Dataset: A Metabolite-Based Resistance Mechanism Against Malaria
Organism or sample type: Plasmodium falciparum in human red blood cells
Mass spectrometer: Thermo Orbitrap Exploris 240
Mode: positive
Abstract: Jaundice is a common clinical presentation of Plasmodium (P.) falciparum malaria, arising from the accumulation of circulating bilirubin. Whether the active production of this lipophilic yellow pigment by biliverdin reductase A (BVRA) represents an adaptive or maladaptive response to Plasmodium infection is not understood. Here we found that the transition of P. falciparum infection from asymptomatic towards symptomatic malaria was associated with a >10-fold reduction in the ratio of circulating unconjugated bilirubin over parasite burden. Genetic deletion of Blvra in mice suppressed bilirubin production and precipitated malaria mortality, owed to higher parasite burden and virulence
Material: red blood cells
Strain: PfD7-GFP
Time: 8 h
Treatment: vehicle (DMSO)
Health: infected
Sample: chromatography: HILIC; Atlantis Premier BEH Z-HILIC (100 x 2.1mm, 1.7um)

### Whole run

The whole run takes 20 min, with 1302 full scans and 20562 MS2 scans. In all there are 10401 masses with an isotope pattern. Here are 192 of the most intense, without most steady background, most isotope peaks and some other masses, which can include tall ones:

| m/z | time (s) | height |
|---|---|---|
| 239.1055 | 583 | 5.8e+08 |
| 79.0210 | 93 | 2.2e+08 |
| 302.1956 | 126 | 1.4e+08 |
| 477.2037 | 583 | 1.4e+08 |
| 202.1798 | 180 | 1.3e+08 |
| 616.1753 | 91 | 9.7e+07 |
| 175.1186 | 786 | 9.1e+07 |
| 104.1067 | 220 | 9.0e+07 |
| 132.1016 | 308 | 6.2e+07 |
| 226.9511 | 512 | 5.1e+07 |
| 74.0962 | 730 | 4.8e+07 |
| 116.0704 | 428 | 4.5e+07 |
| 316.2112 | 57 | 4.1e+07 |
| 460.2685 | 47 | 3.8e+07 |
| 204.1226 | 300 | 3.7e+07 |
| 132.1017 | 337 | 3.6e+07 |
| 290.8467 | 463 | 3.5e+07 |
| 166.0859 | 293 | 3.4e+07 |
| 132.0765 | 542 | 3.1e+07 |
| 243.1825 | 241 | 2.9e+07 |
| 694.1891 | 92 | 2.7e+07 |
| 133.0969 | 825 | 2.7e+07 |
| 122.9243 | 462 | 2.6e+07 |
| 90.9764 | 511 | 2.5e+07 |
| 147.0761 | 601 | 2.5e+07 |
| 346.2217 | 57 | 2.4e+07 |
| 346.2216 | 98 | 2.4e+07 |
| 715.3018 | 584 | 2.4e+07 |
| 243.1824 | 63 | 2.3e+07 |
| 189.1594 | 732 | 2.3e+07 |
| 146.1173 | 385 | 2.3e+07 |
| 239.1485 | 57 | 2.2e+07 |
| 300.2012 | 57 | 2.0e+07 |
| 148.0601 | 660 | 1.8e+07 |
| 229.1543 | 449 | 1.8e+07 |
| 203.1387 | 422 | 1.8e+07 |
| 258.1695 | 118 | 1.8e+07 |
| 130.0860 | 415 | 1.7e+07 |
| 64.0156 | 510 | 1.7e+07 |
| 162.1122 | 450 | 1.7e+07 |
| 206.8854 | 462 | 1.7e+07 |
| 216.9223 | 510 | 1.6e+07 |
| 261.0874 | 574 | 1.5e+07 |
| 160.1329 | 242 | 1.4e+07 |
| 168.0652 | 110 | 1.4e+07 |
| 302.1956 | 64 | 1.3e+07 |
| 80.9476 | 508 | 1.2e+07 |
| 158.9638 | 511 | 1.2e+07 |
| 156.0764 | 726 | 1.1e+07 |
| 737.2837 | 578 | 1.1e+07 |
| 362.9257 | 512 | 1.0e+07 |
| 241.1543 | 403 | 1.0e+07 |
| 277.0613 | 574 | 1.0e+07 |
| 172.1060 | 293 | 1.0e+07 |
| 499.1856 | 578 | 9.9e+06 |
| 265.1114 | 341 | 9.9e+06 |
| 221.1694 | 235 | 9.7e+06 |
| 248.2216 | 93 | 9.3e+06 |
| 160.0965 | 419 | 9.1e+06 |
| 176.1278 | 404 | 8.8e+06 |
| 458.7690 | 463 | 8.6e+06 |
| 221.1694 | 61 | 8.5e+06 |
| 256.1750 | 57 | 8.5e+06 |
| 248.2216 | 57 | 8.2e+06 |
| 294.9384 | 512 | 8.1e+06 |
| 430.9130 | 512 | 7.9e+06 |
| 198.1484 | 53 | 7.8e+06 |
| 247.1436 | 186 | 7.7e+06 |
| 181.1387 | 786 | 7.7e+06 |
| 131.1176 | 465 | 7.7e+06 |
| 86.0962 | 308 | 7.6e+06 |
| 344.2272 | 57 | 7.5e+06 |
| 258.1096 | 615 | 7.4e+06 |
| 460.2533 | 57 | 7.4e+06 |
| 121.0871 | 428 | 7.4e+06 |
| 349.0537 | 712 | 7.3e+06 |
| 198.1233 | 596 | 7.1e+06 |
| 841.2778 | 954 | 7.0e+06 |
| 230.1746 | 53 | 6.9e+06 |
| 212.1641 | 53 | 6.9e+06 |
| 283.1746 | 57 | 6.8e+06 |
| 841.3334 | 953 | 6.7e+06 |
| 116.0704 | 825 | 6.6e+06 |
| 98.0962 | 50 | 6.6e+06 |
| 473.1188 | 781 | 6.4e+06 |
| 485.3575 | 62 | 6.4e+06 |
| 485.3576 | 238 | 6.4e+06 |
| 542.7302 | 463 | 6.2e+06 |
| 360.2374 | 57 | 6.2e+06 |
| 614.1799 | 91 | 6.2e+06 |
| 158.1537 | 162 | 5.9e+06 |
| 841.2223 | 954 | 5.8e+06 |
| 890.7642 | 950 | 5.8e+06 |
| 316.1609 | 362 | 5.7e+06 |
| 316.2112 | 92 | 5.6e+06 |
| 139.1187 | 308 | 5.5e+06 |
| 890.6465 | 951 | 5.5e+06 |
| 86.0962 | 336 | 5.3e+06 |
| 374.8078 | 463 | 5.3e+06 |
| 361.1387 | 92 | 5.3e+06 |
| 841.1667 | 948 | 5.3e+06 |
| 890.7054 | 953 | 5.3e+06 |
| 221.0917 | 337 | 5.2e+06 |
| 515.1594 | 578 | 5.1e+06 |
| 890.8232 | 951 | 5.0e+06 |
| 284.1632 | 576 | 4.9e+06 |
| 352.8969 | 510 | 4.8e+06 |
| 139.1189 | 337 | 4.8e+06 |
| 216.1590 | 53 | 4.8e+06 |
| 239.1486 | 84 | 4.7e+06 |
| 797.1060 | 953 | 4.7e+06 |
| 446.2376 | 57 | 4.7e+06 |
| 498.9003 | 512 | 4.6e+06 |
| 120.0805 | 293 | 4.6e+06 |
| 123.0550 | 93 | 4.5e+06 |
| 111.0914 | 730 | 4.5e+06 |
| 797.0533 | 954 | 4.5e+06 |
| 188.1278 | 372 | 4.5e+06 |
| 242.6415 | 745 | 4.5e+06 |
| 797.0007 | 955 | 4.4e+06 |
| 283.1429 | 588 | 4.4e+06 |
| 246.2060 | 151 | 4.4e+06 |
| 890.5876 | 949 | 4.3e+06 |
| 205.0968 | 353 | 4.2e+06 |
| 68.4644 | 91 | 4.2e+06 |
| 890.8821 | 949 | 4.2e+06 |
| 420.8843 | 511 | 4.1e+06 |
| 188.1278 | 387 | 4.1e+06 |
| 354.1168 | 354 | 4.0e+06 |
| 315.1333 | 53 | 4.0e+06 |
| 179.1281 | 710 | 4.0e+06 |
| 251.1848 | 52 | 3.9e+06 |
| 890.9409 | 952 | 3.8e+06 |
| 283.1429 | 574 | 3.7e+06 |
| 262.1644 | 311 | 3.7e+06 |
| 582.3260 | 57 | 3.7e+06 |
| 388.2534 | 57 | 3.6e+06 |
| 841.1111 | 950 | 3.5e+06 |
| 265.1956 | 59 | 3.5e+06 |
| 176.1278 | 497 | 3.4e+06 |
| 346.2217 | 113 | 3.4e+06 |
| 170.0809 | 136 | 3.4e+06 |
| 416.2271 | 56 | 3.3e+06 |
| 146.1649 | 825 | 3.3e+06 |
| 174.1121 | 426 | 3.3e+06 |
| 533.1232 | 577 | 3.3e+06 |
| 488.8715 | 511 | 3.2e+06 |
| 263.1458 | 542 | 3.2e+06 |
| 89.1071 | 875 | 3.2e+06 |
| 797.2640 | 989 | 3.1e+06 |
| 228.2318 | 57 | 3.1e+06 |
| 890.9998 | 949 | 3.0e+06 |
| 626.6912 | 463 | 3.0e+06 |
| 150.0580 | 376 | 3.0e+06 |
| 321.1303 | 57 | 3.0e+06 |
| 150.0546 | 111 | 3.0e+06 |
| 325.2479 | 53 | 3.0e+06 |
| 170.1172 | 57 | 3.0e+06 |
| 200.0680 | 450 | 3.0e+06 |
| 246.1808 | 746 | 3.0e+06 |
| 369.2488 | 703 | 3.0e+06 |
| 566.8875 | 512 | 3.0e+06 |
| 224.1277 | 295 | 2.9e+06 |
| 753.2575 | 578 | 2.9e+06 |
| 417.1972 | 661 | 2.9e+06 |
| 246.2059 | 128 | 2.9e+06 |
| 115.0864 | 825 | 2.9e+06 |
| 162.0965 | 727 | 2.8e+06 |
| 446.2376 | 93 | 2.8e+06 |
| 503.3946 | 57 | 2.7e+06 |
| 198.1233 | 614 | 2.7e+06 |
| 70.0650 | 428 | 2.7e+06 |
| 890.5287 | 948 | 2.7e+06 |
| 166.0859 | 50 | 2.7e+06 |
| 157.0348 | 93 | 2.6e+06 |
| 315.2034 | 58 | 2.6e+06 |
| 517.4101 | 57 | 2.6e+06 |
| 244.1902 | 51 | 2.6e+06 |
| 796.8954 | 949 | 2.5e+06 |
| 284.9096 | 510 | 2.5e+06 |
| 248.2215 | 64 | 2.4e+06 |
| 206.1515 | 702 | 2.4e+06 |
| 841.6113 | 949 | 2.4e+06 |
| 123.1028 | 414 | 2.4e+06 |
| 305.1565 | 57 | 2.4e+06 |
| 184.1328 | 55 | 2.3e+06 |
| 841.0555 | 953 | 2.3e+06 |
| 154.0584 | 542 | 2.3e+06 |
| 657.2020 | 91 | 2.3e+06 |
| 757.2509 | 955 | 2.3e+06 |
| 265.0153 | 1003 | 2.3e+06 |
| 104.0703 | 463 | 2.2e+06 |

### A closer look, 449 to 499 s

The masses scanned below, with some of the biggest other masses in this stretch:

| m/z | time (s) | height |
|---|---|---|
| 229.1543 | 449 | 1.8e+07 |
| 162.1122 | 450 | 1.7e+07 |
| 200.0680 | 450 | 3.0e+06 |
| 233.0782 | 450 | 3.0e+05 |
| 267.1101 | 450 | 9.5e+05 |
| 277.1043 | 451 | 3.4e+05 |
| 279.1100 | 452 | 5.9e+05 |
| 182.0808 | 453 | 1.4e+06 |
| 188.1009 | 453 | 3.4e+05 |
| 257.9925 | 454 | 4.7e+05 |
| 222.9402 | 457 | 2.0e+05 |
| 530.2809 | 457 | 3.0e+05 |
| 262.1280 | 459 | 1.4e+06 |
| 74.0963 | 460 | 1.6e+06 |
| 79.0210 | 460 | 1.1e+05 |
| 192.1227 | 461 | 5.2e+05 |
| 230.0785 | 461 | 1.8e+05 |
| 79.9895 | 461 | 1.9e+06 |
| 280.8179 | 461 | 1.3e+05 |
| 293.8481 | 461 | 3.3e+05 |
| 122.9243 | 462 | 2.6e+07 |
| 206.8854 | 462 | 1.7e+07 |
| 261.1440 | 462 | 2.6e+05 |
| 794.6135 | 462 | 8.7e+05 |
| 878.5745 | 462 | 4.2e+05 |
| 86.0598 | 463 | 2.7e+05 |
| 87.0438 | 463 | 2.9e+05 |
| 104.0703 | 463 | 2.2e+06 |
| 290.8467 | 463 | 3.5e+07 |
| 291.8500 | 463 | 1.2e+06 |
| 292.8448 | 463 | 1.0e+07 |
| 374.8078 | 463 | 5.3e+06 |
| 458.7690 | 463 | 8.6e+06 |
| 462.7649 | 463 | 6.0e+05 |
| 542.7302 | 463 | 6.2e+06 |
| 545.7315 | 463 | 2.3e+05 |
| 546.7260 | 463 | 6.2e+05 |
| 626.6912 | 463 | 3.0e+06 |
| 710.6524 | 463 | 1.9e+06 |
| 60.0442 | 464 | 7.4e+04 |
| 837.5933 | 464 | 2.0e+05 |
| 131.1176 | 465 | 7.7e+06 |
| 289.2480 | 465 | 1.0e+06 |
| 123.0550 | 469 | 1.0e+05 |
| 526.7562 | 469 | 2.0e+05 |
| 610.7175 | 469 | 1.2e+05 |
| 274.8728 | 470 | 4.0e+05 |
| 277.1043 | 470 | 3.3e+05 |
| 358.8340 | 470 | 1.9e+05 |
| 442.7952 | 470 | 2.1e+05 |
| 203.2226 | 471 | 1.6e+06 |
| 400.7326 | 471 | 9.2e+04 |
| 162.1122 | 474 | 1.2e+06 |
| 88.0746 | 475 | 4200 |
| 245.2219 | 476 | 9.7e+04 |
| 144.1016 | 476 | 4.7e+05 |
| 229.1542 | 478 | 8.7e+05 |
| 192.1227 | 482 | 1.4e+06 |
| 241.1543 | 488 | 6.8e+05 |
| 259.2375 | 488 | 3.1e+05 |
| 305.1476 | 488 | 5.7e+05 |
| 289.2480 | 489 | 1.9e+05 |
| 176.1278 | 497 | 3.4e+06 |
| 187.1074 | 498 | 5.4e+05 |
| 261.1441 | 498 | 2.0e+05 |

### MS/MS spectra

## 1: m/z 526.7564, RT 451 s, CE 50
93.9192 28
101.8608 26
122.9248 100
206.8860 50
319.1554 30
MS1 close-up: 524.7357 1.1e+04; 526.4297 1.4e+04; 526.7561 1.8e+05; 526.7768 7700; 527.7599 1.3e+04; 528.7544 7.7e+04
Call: Reads as inorganic or metal-containing ion. Estimated probability 0.65.

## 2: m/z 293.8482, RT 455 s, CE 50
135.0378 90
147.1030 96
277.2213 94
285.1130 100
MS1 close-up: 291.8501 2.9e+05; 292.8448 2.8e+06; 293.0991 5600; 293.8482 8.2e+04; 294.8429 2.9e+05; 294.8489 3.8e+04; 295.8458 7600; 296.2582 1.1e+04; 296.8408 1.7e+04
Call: Reads as inorganic or metal-containing ion. A better scan would help confirm this. Estimated probability 0.78.

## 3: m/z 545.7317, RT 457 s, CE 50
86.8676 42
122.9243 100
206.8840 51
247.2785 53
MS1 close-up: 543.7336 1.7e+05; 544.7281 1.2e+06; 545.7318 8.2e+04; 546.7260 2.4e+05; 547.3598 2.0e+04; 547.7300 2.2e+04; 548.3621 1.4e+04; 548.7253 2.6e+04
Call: Reads as inorganic or metal-containing ion. Estimated probability 0.65.

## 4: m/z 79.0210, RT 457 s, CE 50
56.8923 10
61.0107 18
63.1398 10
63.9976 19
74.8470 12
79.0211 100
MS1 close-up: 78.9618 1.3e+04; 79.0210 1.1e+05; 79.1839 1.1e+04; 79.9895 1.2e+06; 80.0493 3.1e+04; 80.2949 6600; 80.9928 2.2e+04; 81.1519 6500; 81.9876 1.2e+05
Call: C2H7OS+; most likely C2H6OS as [M+H]+. No structure assigned. Estimated probability 0.83.
Fragment ions: 61.0107 C2H5S+ (H2O lost) | 79.0211 C2H7OS+ precursor
Candidates for C2H6OS [M+H]+, with the chance of each: 0.37 Dimethyl sulfoxide, C[S+](C)[O-] | 0.08 1-sulfanylethanol, CC(O)S | 0.07 2-Mercaptoethanol, OCCS | 0.48 other

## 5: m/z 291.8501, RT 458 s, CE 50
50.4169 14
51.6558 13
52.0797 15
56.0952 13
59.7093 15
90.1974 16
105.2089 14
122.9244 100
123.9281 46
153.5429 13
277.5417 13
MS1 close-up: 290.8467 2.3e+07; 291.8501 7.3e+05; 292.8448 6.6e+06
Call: Reads as inorganic or metal-containing ion. A better scan would help confirm this. Estimated probability 0.78.

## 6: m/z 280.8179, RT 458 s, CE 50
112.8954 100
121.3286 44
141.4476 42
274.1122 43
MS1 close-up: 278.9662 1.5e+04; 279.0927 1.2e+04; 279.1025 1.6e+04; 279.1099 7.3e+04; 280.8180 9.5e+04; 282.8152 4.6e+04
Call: Reads as inorganic or metal-containing ion. Estimated probability 0.80.

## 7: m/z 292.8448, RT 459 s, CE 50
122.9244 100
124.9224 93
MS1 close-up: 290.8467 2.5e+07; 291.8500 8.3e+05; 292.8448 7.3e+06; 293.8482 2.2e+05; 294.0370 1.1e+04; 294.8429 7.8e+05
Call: Reads as inorganic or metal-containing ion. Estimated probability 0.65.

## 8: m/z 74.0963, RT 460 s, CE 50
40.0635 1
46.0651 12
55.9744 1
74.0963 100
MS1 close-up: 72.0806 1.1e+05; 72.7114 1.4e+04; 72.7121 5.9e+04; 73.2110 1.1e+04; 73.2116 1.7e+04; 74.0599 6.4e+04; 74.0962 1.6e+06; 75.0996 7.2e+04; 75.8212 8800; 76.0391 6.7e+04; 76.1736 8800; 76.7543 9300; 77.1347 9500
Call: Ion formula C4H12N+; adduct and structure open. Estimated probability 1.00. Class: Organonitrogen compounds.
Fragment ions: 46.0651 C2H8N+ (C2H4 lost) | 74.0963 C4H12N+ precursor

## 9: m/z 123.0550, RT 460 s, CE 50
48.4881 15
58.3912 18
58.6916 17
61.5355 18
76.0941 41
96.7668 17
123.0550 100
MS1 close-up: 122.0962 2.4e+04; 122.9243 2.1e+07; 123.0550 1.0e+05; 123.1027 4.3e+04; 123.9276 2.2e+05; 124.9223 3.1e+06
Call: Ion formula C6H7N2O+; adduct and structure open. A better scan would help confirm this. The spectrum may be mixed.

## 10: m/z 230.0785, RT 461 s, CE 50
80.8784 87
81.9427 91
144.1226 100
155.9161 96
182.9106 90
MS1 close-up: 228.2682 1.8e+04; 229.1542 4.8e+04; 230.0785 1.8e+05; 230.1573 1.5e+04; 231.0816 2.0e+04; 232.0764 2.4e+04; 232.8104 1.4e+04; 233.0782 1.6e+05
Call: Ion formula C8H17KNO4+; adduct and structure open. Another ion of the same compound would help confirm this. Much of the strong signal is not assigned to this ion.

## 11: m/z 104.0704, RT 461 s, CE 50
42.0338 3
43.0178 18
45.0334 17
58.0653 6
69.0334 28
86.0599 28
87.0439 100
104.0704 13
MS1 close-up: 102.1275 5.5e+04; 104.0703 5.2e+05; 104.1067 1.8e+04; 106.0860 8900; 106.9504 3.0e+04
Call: [M+H]+, C4H9NO2, NCCCC(=O)O, gamma-Aminobutyric acid [level 2] Stereochemistry is not determined.
Fragment ions: 43.0178 C2H3O+ (C2H7NO lost) | 45.0334 C2H5O+ (C2H5NO lost) | 58.0653 C3H8N+ (CH2O2 lost) | 69.0334 C4H5O+ (H2O + NH3 lost) | 86.0599 C4H8NO+ (H2O lost) | 87.0439 C4H7O2+ (NH3 lost) | 104.0704 C4H10NO2+ precursor

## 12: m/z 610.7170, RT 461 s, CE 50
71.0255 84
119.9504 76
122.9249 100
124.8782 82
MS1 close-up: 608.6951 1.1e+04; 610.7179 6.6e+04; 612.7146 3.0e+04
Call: Reads as inorganic or metal-containing ion. Estimated probability 0.65.

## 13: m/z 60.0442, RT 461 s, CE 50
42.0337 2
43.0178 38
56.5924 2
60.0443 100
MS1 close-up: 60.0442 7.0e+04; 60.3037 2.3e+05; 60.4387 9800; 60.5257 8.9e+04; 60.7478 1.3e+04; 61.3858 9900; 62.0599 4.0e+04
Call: Ion formula C2H6NO+; adduct and structure open. Estimated probability 1.00. Class: Carboximidic acids and derivatives. The spectrum may be mixed.
Fragment ions: 42.0337 C2H4N+ (H2O lost) | 43.0178 C2H3O+ (NH3 lost) | 60.0443 C2H6NO+ precursor

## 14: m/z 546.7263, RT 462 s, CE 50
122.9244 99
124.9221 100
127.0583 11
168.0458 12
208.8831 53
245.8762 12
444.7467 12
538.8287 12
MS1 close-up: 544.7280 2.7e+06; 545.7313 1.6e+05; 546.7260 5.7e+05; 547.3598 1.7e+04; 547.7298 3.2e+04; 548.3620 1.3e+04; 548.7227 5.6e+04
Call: Reads as inorganic or metal-containing ion. Estimated probability 0.80.

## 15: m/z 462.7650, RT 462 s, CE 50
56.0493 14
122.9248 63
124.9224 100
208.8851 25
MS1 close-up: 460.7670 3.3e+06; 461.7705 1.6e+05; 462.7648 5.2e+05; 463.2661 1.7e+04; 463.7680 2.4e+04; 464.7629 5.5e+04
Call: Reads as inorganic or metal-containing ion. Estimated probability 0.80.

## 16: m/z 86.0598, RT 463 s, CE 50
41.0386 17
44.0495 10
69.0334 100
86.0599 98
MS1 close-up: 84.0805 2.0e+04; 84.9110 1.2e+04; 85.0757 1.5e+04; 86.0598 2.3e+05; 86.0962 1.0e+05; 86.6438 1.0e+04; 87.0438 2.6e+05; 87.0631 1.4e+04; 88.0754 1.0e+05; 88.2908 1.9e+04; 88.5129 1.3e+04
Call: Elutes with scan 11, whose fragments include this mass, so it may be a piece formed before the scan. Without that clue: Ion formula C4H8NO+; adduct and structure open. Estimated probability 1.00.
Fragment ions: 41.0386 C3H5+ (CH3NO lost) | 44.0495 C2H6N+ (C2H2O lost) | 69.0334 C4H5O+ (NH3 lost) | 86.0599 C4H8NO+ precursor

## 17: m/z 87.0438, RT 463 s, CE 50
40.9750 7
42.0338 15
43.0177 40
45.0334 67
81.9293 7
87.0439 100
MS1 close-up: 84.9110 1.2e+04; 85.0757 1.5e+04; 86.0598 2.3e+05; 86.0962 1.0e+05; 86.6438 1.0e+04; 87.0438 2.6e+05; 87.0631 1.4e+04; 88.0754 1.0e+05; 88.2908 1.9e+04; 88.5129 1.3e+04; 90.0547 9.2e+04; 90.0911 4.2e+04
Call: Comes out with scan 11, and together they fit one molecule, C4H9NO2, as [M+H]+ there and [M+H-NH3]+ here. So this ion is probably C4H7O2+.
Fragment ions: 43.0177 C2H3O+ (C2H4O lost) | 45.0334 C2H5O+ (C2H2O lost) | 87.0439 C4H7O2+ precursor

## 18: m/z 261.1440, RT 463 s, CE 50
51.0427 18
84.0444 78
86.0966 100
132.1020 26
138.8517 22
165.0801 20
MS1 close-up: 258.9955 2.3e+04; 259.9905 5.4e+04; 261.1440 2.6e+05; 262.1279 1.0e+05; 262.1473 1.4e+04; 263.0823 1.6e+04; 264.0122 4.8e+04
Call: C11H21N2O5+; most likely C11H20N2O5 as [M+H]+. No structure assigned. Estimated probability 0.97. Class: Carboxylic acids and derivatives.
Fragment ions: 84.0444 C4H6NO+ | 86.0966 C5H12N+ | 132.1020 C6H14NO2+
Candidates for C11H20N2O5 [M+H]+, with the chance of each: 0.19 gamma-Glutamylleucine, CC(C)CC(NC(=O)CCC(N)C(=O)O)C(=O)O | 0.11 gamma-Glu-Ile, CCC(C)C(NC(=O)CCC(N)C(=O)O)C(=O)O | 0.09 Glu-Leu, CC(C)CC(NC(=O)C(N)CCC(=O)O)C(=O)O | 0.61 other

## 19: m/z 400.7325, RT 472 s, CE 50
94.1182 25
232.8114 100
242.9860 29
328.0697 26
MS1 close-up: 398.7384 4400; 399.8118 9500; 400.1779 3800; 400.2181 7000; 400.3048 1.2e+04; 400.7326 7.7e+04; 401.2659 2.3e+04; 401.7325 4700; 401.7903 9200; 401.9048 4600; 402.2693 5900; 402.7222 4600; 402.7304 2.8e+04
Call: Reads as inorganic or metal-containing ion. Estimated probability 0.65.

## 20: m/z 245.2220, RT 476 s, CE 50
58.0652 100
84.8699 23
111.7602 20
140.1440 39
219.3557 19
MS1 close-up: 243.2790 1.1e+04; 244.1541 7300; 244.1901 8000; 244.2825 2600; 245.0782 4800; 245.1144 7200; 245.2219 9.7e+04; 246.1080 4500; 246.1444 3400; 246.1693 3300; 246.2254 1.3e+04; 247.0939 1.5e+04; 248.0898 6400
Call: Best ion formula, uncertain: C13H29N2O2+. Estimated probability 0.88.
Fragment ions: 58.0652 C3H8N+ | 140.1440 C9H18N+

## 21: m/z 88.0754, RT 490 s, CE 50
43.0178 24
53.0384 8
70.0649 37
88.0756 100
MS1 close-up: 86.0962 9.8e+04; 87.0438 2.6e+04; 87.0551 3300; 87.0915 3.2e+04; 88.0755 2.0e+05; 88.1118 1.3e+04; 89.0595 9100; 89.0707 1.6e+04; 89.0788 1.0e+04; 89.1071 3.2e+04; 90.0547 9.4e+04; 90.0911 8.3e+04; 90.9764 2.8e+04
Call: C4H10NO+; most likely C4H9NO as [M+H]+. No structure assigned. Estimated probability 0.83.
Fragment ions: 43.0178 C2H3O+ (C2H7N lost) | 53.0384 C4H5+ (H2O + NH3 lost) | 70.0649 C4H8N+ (H2O lost) | 88.0756 C4H10NO+ precursor
Candidates for C4H9NO [M+H]+, with the chance of each: 0.17 2-(1-Aziridinyl)ethanol, OCCN1CC1 | 0.03 3-amino-2-methylprop-2-en-1-ol, CC(=CN)CO | 0.80 other

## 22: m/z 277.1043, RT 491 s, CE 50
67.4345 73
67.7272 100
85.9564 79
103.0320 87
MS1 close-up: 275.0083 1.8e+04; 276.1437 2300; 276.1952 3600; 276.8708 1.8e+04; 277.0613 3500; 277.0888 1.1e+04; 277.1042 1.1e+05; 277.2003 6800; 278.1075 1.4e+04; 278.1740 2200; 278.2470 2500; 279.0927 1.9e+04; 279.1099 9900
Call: Best ion formula, uncertain: C10H22KO6+. Another ion of the same compound would help confirm this. Much of the strong signal is not assigned to this ion.

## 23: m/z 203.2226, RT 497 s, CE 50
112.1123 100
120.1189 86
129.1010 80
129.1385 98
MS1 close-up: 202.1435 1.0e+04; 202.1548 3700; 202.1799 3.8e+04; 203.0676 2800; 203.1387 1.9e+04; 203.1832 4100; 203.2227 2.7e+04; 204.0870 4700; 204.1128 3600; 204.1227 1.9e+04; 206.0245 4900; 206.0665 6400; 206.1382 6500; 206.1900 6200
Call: C10H27N4+; most likely C10H26N4 as [M+H]+. No structure assigned. Much of the strong signal is not assigned to this ion.

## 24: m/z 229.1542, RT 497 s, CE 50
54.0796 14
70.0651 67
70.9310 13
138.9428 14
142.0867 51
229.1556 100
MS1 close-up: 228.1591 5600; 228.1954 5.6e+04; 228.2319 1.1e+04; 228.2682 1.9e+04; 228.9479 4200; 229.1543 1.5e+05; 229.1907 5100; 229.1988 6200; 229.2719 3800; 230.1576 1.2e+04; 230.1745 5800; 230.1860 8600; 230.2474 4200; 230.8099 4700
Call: C11H21N2O3+; most likely C11H20N2O3 as [M+H]+. No structure assigned. Estimated probability 0.76. Class: Carboxylic acids and derivatives.
Fragment ions: 70.0651 C4H8N+ | 142.0867 C7H12NO2+ (C4H9NO lost) | 229.1556 C11H21N2O3+ precursor

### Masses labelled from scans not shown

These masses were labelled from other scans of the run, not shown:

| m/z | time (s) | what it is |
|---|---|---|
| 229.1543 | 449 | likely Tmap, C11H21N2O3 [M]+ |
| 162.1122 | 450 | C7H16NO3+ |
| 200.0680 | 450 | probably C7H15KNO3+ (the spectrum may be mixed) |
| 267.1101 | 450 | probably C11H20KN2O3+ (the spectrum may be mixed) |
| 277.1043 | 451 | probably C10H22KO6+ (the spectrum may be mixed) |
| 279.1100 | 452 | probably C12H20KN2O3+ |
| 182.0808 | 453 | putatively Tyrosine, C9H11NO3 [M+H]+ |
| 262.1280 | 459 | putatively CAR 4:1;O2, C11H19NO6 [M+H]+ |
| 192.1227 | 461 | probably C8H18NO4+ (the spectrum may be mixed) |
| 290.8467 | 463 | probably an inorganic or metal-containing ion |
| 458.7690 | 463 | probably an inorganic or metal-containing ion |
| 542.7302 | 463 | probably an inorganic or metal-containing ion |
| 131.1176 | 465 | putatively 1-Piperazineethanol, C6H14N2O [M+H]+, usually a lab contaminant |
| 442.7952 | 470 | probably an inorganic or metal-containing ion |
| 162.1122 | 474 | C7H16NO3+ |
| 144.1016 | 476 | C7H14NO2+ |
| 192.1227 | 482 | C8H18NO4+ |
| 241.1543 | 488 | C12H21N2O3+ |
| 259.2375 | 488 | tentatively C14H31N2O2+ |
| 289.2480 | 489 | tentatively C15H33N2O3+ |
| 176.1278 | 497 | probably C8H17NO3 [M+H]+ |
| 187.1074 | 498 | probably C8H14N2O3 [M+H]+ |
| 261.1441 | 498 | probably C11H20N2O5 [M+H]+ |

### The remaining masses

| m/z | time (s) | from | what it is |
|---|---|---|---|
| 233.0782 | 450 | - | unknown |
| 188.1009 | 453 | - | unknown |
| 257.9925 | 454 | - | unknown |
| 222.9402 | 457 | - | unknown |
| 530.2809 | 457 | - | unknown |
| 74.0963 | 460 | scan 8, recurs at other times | C4H12N+ (perhaps background, or a peak's tail) |
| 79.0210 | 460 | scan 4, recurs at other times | probably C2H6OS [M+H]+ (perhaps background, or a peak's tail) |
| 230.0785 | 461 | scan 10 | probably C8H17KNO4+ (the spectrum may be mixed) |
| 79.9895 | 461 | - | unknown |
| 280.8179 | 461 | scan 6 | probably an inorganic or metal-containing ion |
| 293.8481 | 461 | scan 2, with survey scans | probably an isotope peak of 290.8467 |
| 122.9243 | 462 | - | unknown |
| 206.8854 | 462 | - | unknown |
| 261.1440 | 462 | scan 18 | probably C11H20N2O5 [M+H]+ |
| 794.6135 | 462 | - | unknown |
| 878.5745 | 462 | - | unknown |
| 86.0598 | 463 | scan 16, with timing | C4H8NO+, probably an in-source fragment of the molecule that gives 104.0703 (putatively gamma-Aminobutyric acid) |
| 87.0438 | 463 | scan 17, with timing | probably [M+H-NH3]+ of the molecule that gives 104.0703 (putatively gamma-Aminobutyric acid) |
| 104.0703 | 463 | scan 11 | putatively gamma-Aminobutyric acid, C4H9NO2 [M+H]+ |
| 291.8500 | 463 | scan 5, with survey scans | probably an isotope peak of 290.8467 |
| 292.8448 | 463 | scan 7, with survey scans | probably an isotope peak of 290.8467 |
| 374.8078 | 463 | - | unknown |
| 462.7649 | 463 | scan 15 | probably an inorganic or metal-containing ion |
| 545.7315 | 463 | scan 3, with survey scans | probably an isotope peak of 542.7302 |
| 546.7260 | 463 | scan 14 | probably an inorganic or metal-containing ion |
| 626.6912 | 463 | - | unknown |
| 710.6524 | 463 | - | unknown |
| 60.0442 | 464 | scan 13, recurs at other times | C2H6NO+ (the spectrum may be mixed) (perhaps background, or a peak's tail) |
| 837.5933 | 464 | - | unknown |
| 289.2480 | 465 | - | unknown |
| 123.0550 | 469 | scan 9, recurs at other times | probably C6H7N2O+ (the spectrum may be mixed) (perhaps background, or a peak's tail) |
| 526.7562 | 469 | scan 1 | probably an inorganic or metal-containing ion |
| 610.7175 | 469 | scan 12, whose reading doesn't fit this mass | unknown |
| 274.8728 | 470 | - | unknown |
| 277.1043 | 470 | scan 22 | tentatively C10H22KO6+ (the spectrum may be mixed) |
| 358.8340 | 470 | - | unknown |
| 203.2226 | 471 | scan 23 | probably C10H26N4 [M+H]+ (the spectrum may be mixed) |
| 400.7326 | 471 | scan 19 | probably an inorganic or metal-containing ion |
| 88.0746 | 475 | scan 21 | probably C4H9NO [M+H]+ |
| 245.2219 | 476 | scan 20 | tentatively C13H29N2O2+ |
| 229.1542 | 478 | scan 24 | probably C11H20N2O3 [M+H]+ |
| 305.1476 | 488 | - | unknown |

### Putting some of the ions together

- At 463 s, 3 masses probably come from one molecule, putatively gamma-Aminobutyric acid (C4H9NO2): 104.0703 [M+H]+, 87.0438 [M+H-NH3]+ and 86.0598 fragment.